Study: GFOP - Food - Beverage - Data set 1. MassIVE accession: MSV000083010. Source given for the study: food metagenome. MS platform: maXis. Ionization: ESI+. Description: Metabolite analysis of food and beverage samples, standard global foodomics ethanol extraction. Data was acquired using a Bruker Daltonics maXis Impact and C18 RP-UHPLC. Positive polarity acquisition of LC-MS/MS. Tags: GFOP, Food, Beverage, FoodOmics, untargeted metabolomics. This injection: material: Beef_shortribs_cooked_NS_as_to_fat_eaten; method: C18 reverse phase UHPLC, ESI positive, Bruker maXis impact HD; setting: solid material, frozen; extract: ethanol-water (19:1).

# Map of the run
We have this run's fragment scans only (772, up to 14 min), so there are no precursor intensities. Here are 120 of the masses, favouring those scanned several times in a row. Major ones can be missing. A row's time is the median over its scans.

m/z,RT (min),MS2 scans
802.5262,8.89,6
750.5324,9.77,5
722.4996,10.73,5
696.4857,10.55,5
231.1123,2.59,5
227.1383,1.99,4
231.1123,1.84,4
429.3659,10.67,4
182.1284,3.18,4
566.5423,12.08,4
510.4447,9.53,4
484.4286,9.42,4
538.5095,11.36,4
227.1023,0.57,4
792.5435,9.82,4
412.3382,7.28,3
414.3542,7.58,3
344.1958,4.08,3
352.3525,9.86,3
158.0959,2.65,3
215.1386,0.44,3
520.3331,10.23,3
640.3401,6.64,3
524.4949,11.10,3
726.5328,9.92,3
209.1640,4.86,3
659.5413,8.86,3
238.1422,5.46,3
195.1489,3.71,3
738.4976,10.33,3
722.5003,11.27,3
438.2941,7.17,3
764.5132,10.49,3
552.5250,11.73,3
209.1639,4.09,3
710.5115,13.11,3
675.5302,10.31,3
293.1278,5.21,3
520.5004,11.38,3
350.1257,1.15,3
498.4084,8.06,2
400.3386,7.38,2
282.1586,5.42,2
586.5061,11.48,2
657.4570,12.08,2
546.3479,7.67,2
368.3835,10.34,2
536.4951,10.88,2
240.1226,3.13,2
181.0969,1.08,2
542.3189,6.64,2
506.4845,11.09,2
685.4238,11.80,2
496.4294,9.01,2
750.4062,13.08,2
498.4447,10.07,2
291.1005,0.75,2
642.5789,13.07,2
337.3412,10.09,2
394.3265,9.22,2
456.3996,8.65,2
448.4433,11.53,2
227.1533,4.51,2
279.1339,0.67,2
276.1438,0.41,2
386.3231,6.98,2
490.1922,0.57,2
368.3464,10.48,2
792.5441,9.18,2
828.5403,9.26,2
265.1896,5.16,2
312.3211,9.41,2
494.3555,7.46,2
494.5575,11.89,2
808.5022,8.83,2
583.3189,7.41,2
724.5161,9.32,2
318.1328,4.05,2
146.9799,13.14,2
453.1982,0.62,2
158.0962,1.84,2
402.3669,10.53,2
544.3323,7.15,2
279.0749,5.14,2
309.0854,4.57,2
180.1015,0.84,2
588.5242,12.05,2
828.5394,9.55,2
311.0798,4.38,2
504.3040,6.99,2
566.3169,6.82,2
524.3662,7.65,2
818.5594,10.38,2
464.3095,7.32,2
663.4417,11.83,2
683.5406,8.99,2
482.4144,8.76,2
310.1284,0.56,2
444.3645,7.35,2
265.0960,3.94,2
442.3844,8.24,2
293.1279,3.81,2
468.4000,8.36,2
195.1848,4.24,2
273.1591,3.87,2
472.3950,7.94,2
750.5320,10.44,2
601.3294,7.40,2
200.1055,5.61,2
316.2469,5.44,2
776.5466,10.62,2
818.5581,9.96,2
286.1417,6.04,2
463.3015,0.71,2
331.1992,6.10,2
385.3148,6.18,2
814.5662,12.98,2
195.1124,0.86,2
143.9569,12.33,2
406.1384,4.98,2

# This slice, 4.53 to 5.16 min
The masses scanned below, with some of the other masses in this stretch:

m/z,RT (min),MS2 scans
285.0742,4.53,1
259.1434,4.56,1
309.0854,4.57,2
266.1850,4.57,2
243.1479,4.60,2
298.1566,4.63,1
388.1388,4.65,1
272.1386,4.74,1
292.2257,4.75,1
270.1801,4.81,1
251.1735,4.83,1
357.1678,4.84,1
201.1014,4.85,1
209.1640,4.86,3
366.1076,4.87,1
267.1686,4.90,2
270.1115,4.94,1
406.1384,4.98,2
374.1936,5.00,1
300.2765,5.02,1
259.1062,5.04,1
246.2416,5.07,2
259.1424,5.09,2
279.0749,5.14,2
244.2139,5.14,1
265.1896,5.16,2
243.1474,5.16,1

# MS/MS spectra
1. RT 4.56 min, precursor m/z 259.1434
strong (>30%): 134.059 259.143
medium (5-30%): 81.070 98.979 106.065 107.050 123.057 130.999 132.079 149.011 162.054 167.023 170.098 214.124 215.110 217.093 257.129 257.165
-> Formula candidates: C15H19N2O2+ 0.23. Fragments with one fitting formula: 81.070 C6H9+.

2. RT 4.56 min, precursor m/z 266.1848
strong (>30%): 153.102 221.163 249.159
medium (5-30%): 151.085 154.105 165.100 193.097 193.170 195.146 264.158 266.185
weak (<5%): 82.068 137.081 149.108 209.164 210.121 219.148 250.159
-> Formula C14H23N3O2 ([M+H]+), rings plus double bonds: 5. No structure assigned.
Annotated peaks:
m/z 149.108 C9H13N2+ (loss of C5H11NO2)
m/z 151.085 C8H11N2O+ (loss of C6H13NO)
m/z 153.102 C8H13N2O+ (loss of C6H11NO)
m/z 165.100 C9H13N2O+ (loss of C5H11NO)
m/z 193.097 C10H13N2O2+ (loss of C4H11N)
m/z 193.170 C12H21N2+ (loss of C2H3NO2)
m/z 195.146 C11H19N2O+ (loss of C3H5NO)
m/z 209.164 C12H21N2O+ (loss of C2H3NO)
m/z 221.163 C13H21N2O+ (loss of CH3NO)
m/z 249.159 C14H21N2O2+ (loss of NH3)
m/z 266.185 C14H24N3O2+ precursor

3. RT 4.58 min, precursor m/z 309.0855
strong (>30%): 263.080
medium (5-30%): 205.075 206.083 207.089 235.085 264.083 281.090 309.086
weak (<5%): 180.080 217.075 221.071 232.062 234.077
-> Likely Flazin, O=C(O)c1cc2c([nH]c3ccccc32)c(-c2ccc(CO)o2)n1 (C17H12N2O4, [M+H]+). Confidence 0.81. Likely class: Harmala alkaloids.
Annotated peaks:
m/z 205.075 C14H9N2+ (loss of C3H4O4)
m/z 207.089 C14H11N2+ (loss of C3H2O4)
m/z 235.085 C15H11N2O+ (loss of C2H2O3)
m/z 263.080 C16H11N2O2+ (loss of CH2O2)
m/z 281.090 C16H13N2O3+ (loss of CO)
m/z 309.086 C17H13N2O4+ precursor
Candidates for C17H12N2O4 [M+H]+, with the chance of each:
Flazin, O=C(O)c1cc2c([nH]c3ccccc32)c(-c2ccc(CO)o2)n1 (0.81)
other (0.19)

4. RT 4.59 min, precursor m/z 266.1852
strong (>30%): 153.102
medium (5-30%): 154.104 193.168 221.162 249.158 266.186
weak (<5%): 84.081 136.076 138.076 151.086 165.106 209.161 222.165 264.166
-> Formula candidates: C14H24N3O2+ 0.88. The first would be C14H23N3O2 as [M+H]+. Assuming C14H24N3O2+: assigned ions: 249.158 C14H21N2O2+, 221.162 C13H21N2O+, 193.168 C12H21N2+, 153.102 C8H13N2O+. Precursor loses NH3 to 249.158, CH3NO to 221.162.

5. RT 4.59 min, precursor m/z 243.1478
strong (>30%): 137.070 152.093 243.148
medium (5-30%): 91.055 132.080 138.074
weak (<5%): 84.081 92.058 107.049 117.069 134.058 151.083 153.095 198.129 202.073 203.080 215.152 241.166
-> Ion C15H19N2O+, likely [M+H]+ of C15H18N2O; structure open. Confidence 0.91.
Annotated peaks:
m/z 91.055 C7H7+ (loss of C8H12N2O)
m/z 132.080 C9H10N+ (loss of C6H9NO)
m/z 134.058 C8H8NO+ (loss of C7H11N)
m/z 137.070 C7H9N2O+ (loss of C8H10)
m/z 243.148 C15H19N2O+ precursor

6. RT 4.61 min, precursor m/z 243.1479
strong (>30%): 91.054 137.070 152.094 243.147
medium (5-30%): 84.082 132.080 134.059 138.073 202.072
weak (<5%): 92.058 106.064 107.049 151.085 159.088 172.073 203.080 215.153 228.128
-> Ion C15H19N2O+, likely [M+H]+ of C15H18N2O; structure open. Confidence 0.91.
Annotated peaks:
m/z 84.082 C5H10N+ (loss of C10H9NO)
m/z 91.054 C7H7+ (loss of C8H12N2O)
m/z 132.080 C9H10N+ (loss of C6H9NO)
m/z 134.059 C8H8NO+ (loss of C7H11N)
m/z 137.070 C7H9N2O+ (loss of C8H10)
m/z 243.147 C15H19N2O+ precursor

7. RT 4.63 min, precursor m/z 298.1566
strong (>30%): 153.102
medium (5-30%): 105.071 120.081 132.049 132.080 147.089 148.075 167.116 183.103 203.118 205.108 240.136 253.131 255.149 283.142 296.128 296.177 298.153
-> Formula candidates: C14H24N3O2S+ 0.15. Precursor loses HNCO to 255.149.

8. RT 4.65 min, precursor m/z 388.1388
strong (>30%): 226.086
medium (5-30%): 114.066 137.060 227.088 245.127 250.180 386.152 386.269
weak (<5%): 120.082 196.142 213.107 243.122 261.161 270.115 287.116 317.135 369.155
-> Formula candidates: C19H23N3O4P+ 0.17. Precursor loses C6H10O5 to 226.086.

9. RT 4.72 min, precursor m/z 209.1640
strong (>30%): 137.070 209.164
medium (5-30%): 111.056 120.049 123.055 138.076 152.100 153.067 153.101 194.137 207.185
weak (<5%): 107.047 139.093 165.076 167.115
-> Ion formula probably C12H21N2O+. This ion alone may not settle the call. Confidence 0.69.
Annotated peaks:
m/z 107.047 C7H7O+ (loss of C5H14N2)
m/z 111.056 C5H7N2O+ (loss of C7H14)
m/z 123.055 C6H7N2O+ (loss of C6H14)
m/z 137.070 C7H9N2O+ (loss of C5H12)
m/z 153.101 C8H13N2O+ (loss of C4H8)
m/z 209.164 C12H21N2O+ precursor

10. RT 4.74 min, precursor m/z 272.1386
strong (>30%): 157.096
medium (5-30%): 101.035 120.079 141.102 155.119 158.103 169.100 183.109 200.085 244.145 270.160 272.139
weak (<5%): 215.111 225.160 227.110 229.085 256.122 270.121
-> Formula candidates: C15H18N3O2+ 0.66. The first would be C15H17N3O2 as [M+H]+. Assuming C15H18N3O2+: fragment formulas: 244.145 C14H18N3O+, 169.100 C13H13+, 157.096 C7H13N2O2+, 141.102 C7H13N2O+, 120.079 C8H10N+, 101.035 C3H5N2O2+.

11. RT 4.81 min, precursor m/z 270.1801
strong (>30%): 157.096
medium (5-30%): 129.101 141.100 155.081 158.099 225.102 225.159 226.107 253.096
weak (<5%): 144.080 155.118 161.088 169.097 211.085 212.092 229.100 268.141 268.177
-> Formula candidates: C13H24N3O3+ 0.30. Precursor loses CH3NO to 225.159.

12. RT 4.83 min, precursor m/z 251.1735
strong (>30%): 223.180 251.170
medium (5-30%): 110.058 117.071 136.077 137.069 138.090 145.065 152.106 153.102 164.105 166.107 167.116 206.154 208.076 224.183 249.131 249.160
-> Ion formula probably C14H23N2O2+. Confidence 0.54.
Annotated peaks:
m/z 110.058 C6H8NO+ (loss of C8H15NO)
m/z 117.071 C9H9+ (loss of C5H14N2O2)
m/z 136.077 C8H10NO+ (loss of C6H13NO)
m/z 137.069 C7H9N2O+ (loss of C7H14O)
m/z 138.090 C8H12NO+ (loss of C6H11NO)
m/z 152.106 C9H14NO+ (loss of C5H9NO)
m/z 153.102 C8H13N2O+ (loss of C6H10O)
m/z 164.105 C10H14NO+ (loss of C4H9NO)
m/z 167.116 C9H15N2O+ (loss of C5H8O)
m/z 206.154 C13H20NO+ (loss of CH3NO)
m/z 223.180 C13H23N2O+ (loss of CO)

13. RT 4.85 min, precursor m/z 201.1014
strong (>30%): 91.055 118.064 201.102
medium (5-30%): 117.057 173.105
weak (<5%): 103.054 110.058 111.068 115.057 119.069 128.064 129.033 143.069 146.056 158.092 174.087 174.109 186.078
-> Ion C12H13N2O+, likely [M+H]+ of C12H12N2O; structure open. Confidence 0.94.
Annotated peaks:
m/z 91.055 C7H7+ (loss of C5H6N2O)
m/z 103.054 C8H7+ (loss of C4H6N2O)
m/z 118.064 C8H8N+ (loss of C4H5NO)
m/z 173.105 C11H13N2+ (loss of CO)
m/z 201.102 C12H13N2O+ precursor
Candidates for C12H12N2O [M+H]+, with the chance of each:
4-benzylidene-2-ethyl-1H-imidazol-5-one, CCC1=NC(=Cc2ccccc2)C(=O)N1 (0.34)
2-benzylidene-5-methyliminopyrrolidin-3-one, CN=C1CC(=O)C(=Cc2ccccc2)N1 (0.12)
5-benzylidene-2,3-dimethylimidazol-4-one, CC1=NC(=Cc2ccccc2)C(=O)N1C (0.05)
other (0.49)

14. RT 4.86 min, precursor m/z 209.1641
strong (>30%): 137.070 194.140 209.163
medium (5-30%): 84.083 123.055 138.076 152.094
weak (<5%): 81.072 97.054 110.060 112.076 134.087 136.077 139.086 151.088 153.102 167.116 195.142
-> Ion C12H21N2O+, likely [M+H]+ of C12H20N2O; structure open. Confidence 0.96.
Annotated peaks:
m/z 123.055 C6H7N2O+ (loss of C6H14)
m/z 137.070 C7H9N2O+ (loss of C5H12)
m/z 153.102 C8H13N2O+ (loss of C4H8)
m/z 167.116 C9H15N2O+ (loss of C3H6)
m/z 209.163 C12H21N2O+ precursor

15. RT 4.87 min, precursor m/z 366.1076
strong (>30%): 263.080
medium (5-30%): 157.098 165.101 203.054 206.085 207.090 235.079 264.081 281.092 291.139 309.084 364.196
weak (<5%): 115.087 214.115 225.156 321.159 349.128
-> Ion C19H16N3O5+, likely [M+H]+ of C19H15N3O5; structure open. This scan alone may not settle the call. Confidence 0.91.
Annotated peaks:
m/z 207.090 C14H11N2+ (loss of C5H5NO5)
m/z 263.080 C16H11N2O2+ (loss of C3H5NO3)
m/z 281.092 C16H13N2O3+ (loss of C3H3NO2)
m/z 309.084 C17H13N2O4+ (loss of C2H3NO)
Candidates for C19H15N3O5 [M+H]+, with the chance of each:
O=C(O)CNC(=O)c1cc2c([nH]c3ccccc32)c(-c2ccc(CO)o2)n1 (in silico) (0.16)
other (0.84)

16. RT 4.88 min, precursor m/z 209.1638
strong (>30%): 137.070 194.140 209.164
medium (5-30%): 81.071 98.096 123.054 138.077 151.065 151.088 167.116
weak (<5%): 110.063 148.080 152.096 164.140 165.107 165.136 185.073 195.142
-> Ion C12H21N2O+, likely [M+H]+ of C12H20N2O; structure open. Confidence 0.96.
Annotated peaks:
m/z 81.071 C6H9+ (loss of C6H12N2O)
m/z 98.096 C6H12N+ (loss of C6H9NO)
m/z 123.054 C6H7N2O+ (loss of C6H14)
m/z 137.070 C7H9N2O+ (loss of C5H12)
m/z 151.088 C8H11N2O+ (loss of C4H10)
m/z 167.116 C9H15N2O+ (loss of C3H6)
m/z 209.164 C12H21N2O+ precursor

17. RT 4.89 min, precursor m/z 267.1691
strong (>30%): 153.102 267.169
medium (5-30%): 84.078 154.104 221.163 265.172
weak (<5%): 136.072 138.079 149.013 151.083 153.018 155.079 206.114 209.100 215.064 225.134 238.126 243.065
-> Formula candidates: C14H23N2O3+ 0.41.

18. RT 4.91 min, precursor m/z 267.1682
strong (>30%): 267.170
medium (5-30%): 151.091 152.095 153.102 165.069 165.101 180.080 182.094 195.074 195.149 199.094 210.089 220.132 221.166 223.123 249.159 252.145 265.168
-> Ion formula probably C14H23N2O3+. Confidence 0.52.
Annotated peaks:
m/z 153.102 C8H13N2O+ (loss of C6H10O2)
m/z 165.101 C9H13N2O+ (loss of C5H10O2)
m/z 182.094 C13H12N+
m/z 195.074 C9H11N2O3+ (loss of C5H12)
m/z 195.149 C11H19N2O+ (loss of C3H4O2)
m/z 220.132 C13H18NO2+ (loss of CH5NO)
m/z 221.166 C13H21N2O+ (loss of CH2O2)
m/z 249.159 C14H21N2O2+ (loss of H2O)

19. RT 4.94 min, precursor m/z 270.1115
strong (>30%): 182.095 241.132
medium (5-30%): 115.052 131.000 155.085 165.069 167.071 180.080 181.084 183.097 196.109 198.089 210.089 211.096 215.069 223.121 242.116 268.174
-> Ion formula probably C16H16NO3+. This ion alone may not settle the call. Confidence 0.56.
Annotated peaks:
m/z 115.052 C9H7+ (loss of C7H9NO3)
m/z 155.085 C12H11+ (loss of C4H5NO3)
m/z 165.069 C13H9+ (loss of C3H7NO3)
m/z 167.071 C9H11O3+ (loss of C7H5N)
m/z 180.080 C13H10N+ (loss of C3H6O3)
m/z 181.084 C10H13O3+ (loss of C6H3N)
m/z 182.095 C13H12N+ (loss of C3H4O3)
m/z 196.109 C14H14N+ (loss of C2H2O3)
m/z 198.089 C13H12NO+ (loss of C3H4O2)
m/z 210.089 C14H12NO+ (loss of C2H4O2)
m/z 215.069 C13H11O3+ (loss of C3H5N)
m/z 242.116 C15H16NO2+ (loss of CO)

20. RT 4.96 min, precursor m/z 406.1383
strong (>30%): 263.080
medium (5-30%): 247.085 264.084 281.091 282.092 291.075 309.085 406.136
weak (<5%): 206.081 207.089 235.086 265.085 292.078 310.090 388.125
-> Ion formula probably C22H20N3O5+. Confidence 0.63.
Annotated peaks:
m/z 206.081 C11H12NO3+
m/z 247.085 C16H11N2O+ (loss of C6H9NO4)
m/z 263.080 C16H11N2O2+ (loss of C6H9NO3)
m/z 281.091 C16H13N2O3+ (loss of C6H7NO2)
m/z 291.075 C17H11N2O3+ (loss of C5H9NO2)
m/z 309.085 C17H13N2O4+ (loss of C5H7NO)
m/z 388.125 C22H18N3O4+ (loss of H2O)
m/z 406.136 C22H20N3O5+ precursor
Candidates for C22H19N3O5 [M+H]+, with the chance of each:
O=C(O)C1CCCN1C(=O)c1cc2c([nH]c3ccccc32)c(-c2ccc(CO)o2)n1 (in silico) (0.19)
other (0.81)

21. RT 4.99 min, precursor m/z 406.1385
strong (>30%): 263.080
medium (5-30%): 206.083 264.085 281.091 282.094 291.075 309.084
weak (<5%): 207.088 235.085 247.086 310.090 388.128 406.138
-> Ion C22H20N3O5+, likely [M+H]+ of C22H19N3O5; structure open. Confidence 0.98.
Annotated peaks:
m/z 263.080 C16H11N2O2+ (loss of C6H9NO3)
m/z 281.091 C16H13N2O3+ (loss of C6H7NO2)
m/z 291.075 C17H11N2O3+ (loss of C5H9NO2)
m/z 309.084 C17H13N2O4+ (loss of C5H7NO)
m/z 406.138 C22H20N3O5+ precursor
Candidates for C22H19N3O5 [M+H]+, with the chance of each:
O=C(O)C1CCCN1C(=O)c1cc2c([nH]c3ccccc32)c(-c2ccc(CO)o2)n1 (in silico) (0.21)
other (0.79)

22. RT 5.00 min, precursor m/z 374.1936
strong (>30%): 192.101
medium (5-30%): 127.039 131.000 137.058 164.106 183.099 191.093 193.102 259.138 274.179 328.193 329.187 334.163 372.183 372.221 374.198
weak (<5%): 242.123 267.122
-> The ion is C21H28NO5+. This scan alone may not settle the call. Confidence 0.93.
Annotated peaks:
m/z 127.039 C6H7O3+
m/z 137.058 C8H9O2+
m/z 164.106 C10H14NO+
m/z 183.099 C10H15O3+ (loss of C11H13NO2)
m/z 192.101 C11H14NO2+ (loss of C10H14O3)
m/z 267.122 C14H19O5+ (loss of C7H9N)
m/z 274.179 C17H24NO2+ (loss of C4H4O3)
m/z 334.163 C18H24NO5+ (loss of C3H4)
m/z 374.198 C21H28NO5+ precursor

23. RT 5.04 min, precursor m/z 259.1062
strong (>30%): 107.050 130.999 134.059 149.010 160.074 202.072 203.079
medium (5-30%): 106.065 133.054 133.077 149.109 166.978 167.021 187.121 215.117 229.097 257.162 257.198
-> Ion formula probably C14H15N2O3+. Confidence 0.52.
Annotated peaks:
m/z 106.065 C7H8N+ (loss of C7H7NO3)
m/z 107.050 C7H7O+ (loss of C7H8N2O2)
m/z 134.059 C8H8NO+ (loss of C6H7NO2)
m/z 160.074 C10H10NO+ (loss of C4H5NO2)
m/z 187.121 C12H15N2+ (loss of C2O3)
m/z 203.079 C11H11N2O2+ (loss of C3H4O)
m/z 215.117 C13H15N2O+ (loss of CO2)
m/z 229.097 C13H13N2O2+ (loss of CH2O)

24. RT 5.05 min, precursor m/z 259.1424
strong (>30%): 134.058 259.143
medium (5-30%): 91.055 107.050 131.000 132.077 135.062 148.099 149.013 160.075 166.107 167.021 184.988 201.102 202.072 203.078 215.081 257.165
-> Ion C15H19N2O2+, likely [M+H]+ of C15H18N2O2; structure open. This scan alone may not settle the call. Confidence 0.85.
Annotated peaks:
m/z 91.055 C7H7+ (loss of C8H12N2O2)
m/z 107.050 C7H7O+ (loss of C8H12N2O)
m/z 134.058 C8H8NO+ (loss of C7H11NO)
m/z 160.075 C10H10NO+ (loss of C5H9NO)
m/z 201.102 C12H13N2O+ (loss of C3H6O)
m/z 203.078 C11H11N2O2+ (loss of C4H8)
m/z 215.081 C12H11N2O2+ (loss of C3H8)
m/z 259.143 C15H19N2O2+ precursor

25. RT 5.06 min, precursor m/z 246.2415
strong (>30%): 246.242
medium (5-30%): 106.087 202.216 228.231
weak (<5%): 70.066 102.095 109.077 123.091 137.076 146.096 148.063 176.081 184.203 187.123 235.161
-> Ion C14H32NO2+, likely [M+H]+ of C14H31NO2; structure open. Confidence 0.83.
Annotated peaks:
m/z 70.066 C4H8N+
m/z 106.087 C4H12NO2+ (loss of C10H20)
m/z 184.203 C12H26N+ (loss of C2H6O2)
m/z 202.216 C12H28NO+ (loss of C2H4O)
m/z 228.231 C14H30NO+ (loss of H2O)
m/z 246.242 C14H32NO2+ precursor

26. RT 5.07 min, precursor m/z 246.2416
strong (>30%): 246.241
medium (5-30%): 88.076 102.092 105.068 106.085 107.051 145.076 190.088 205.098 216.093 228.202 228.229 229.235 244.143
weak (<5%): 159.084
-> Ion formula probably C14H32NO2+.

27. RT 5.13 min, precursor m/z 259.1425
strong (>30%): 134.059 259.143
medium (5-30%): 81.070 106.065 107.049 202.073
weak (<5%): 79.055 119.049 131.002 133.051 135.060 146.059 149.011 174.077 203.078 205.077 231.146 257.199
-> Ion C15H19N2O2+, likely [M+H]+ of C15H18N2O2; structure open. Confidence 0.89.
Annotated peaks:
m/z 79.055 C6H7+ (loss of C9H12N2O2)
m/z 81.070 C6H9+ (loss of C9H10N2O2)
m/z 106.065 C7H8N+ (loss of C8H11NO2)
m/z 107.049 C7H7O+ (loss of C8H12N2O)
m/z 119.049 C8H7O+ (loss of C7H12N2O)
m/z 134.059 C8H8NO+ (loss of C7H11NO)
m/z 146.059 C9H8NO+ (loss of C6H11NO)
m/z 231.146 C14H19N2O+ (loss of CO)
m/z 259.143 C15H19N2O2+ precursor

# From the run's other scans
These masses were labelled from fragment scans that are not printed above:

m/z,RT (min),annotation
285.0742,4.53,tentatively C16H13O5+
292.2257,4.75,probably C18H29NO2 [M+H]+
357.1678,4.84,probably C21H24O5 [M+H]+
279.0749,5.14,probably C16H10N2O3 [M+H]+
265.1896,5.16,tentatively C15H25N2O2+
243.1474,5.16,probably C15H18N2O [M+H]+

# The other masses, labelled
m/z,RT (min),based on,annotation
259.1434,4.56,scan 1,unlabelled
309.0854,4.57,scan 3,"likely Flazin, C17H12N2O4 [M+H]+"
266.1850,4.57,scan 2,probably C14H23N3O2 [M+H]+
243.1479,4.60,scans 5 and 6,probably C15H18N2O [M+H]+
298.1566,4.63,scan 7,unlabelled
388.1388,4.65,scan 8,unlabelled
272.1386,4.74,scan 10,unlabelled
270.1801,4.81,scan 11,unlabelled
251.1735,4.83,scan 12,tentatively C14H23N2O2+
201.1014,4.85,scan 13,probably C12H12N2O [M+H]+
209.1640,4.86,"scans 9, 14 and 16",probably C12H20N2O [M+H]+
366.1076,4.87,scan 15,probably C19H15N3O5 [M+H]+
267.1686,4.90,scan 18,tentatively C14H23N2O3+
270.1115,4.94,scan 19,tentatively C16H16NO3+
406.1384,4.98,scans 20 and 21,probably C22H19N3O5 [M+H]+
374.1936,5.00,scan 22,probably C21H28NO5+
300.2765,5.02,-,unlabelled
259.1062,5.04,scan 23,tentatively C14H15N2O3+
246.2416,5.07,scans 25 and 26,probably C14H31NO2 [M+H]+
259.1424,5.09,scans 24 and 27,probably C15H18N2O2 [M+H]+
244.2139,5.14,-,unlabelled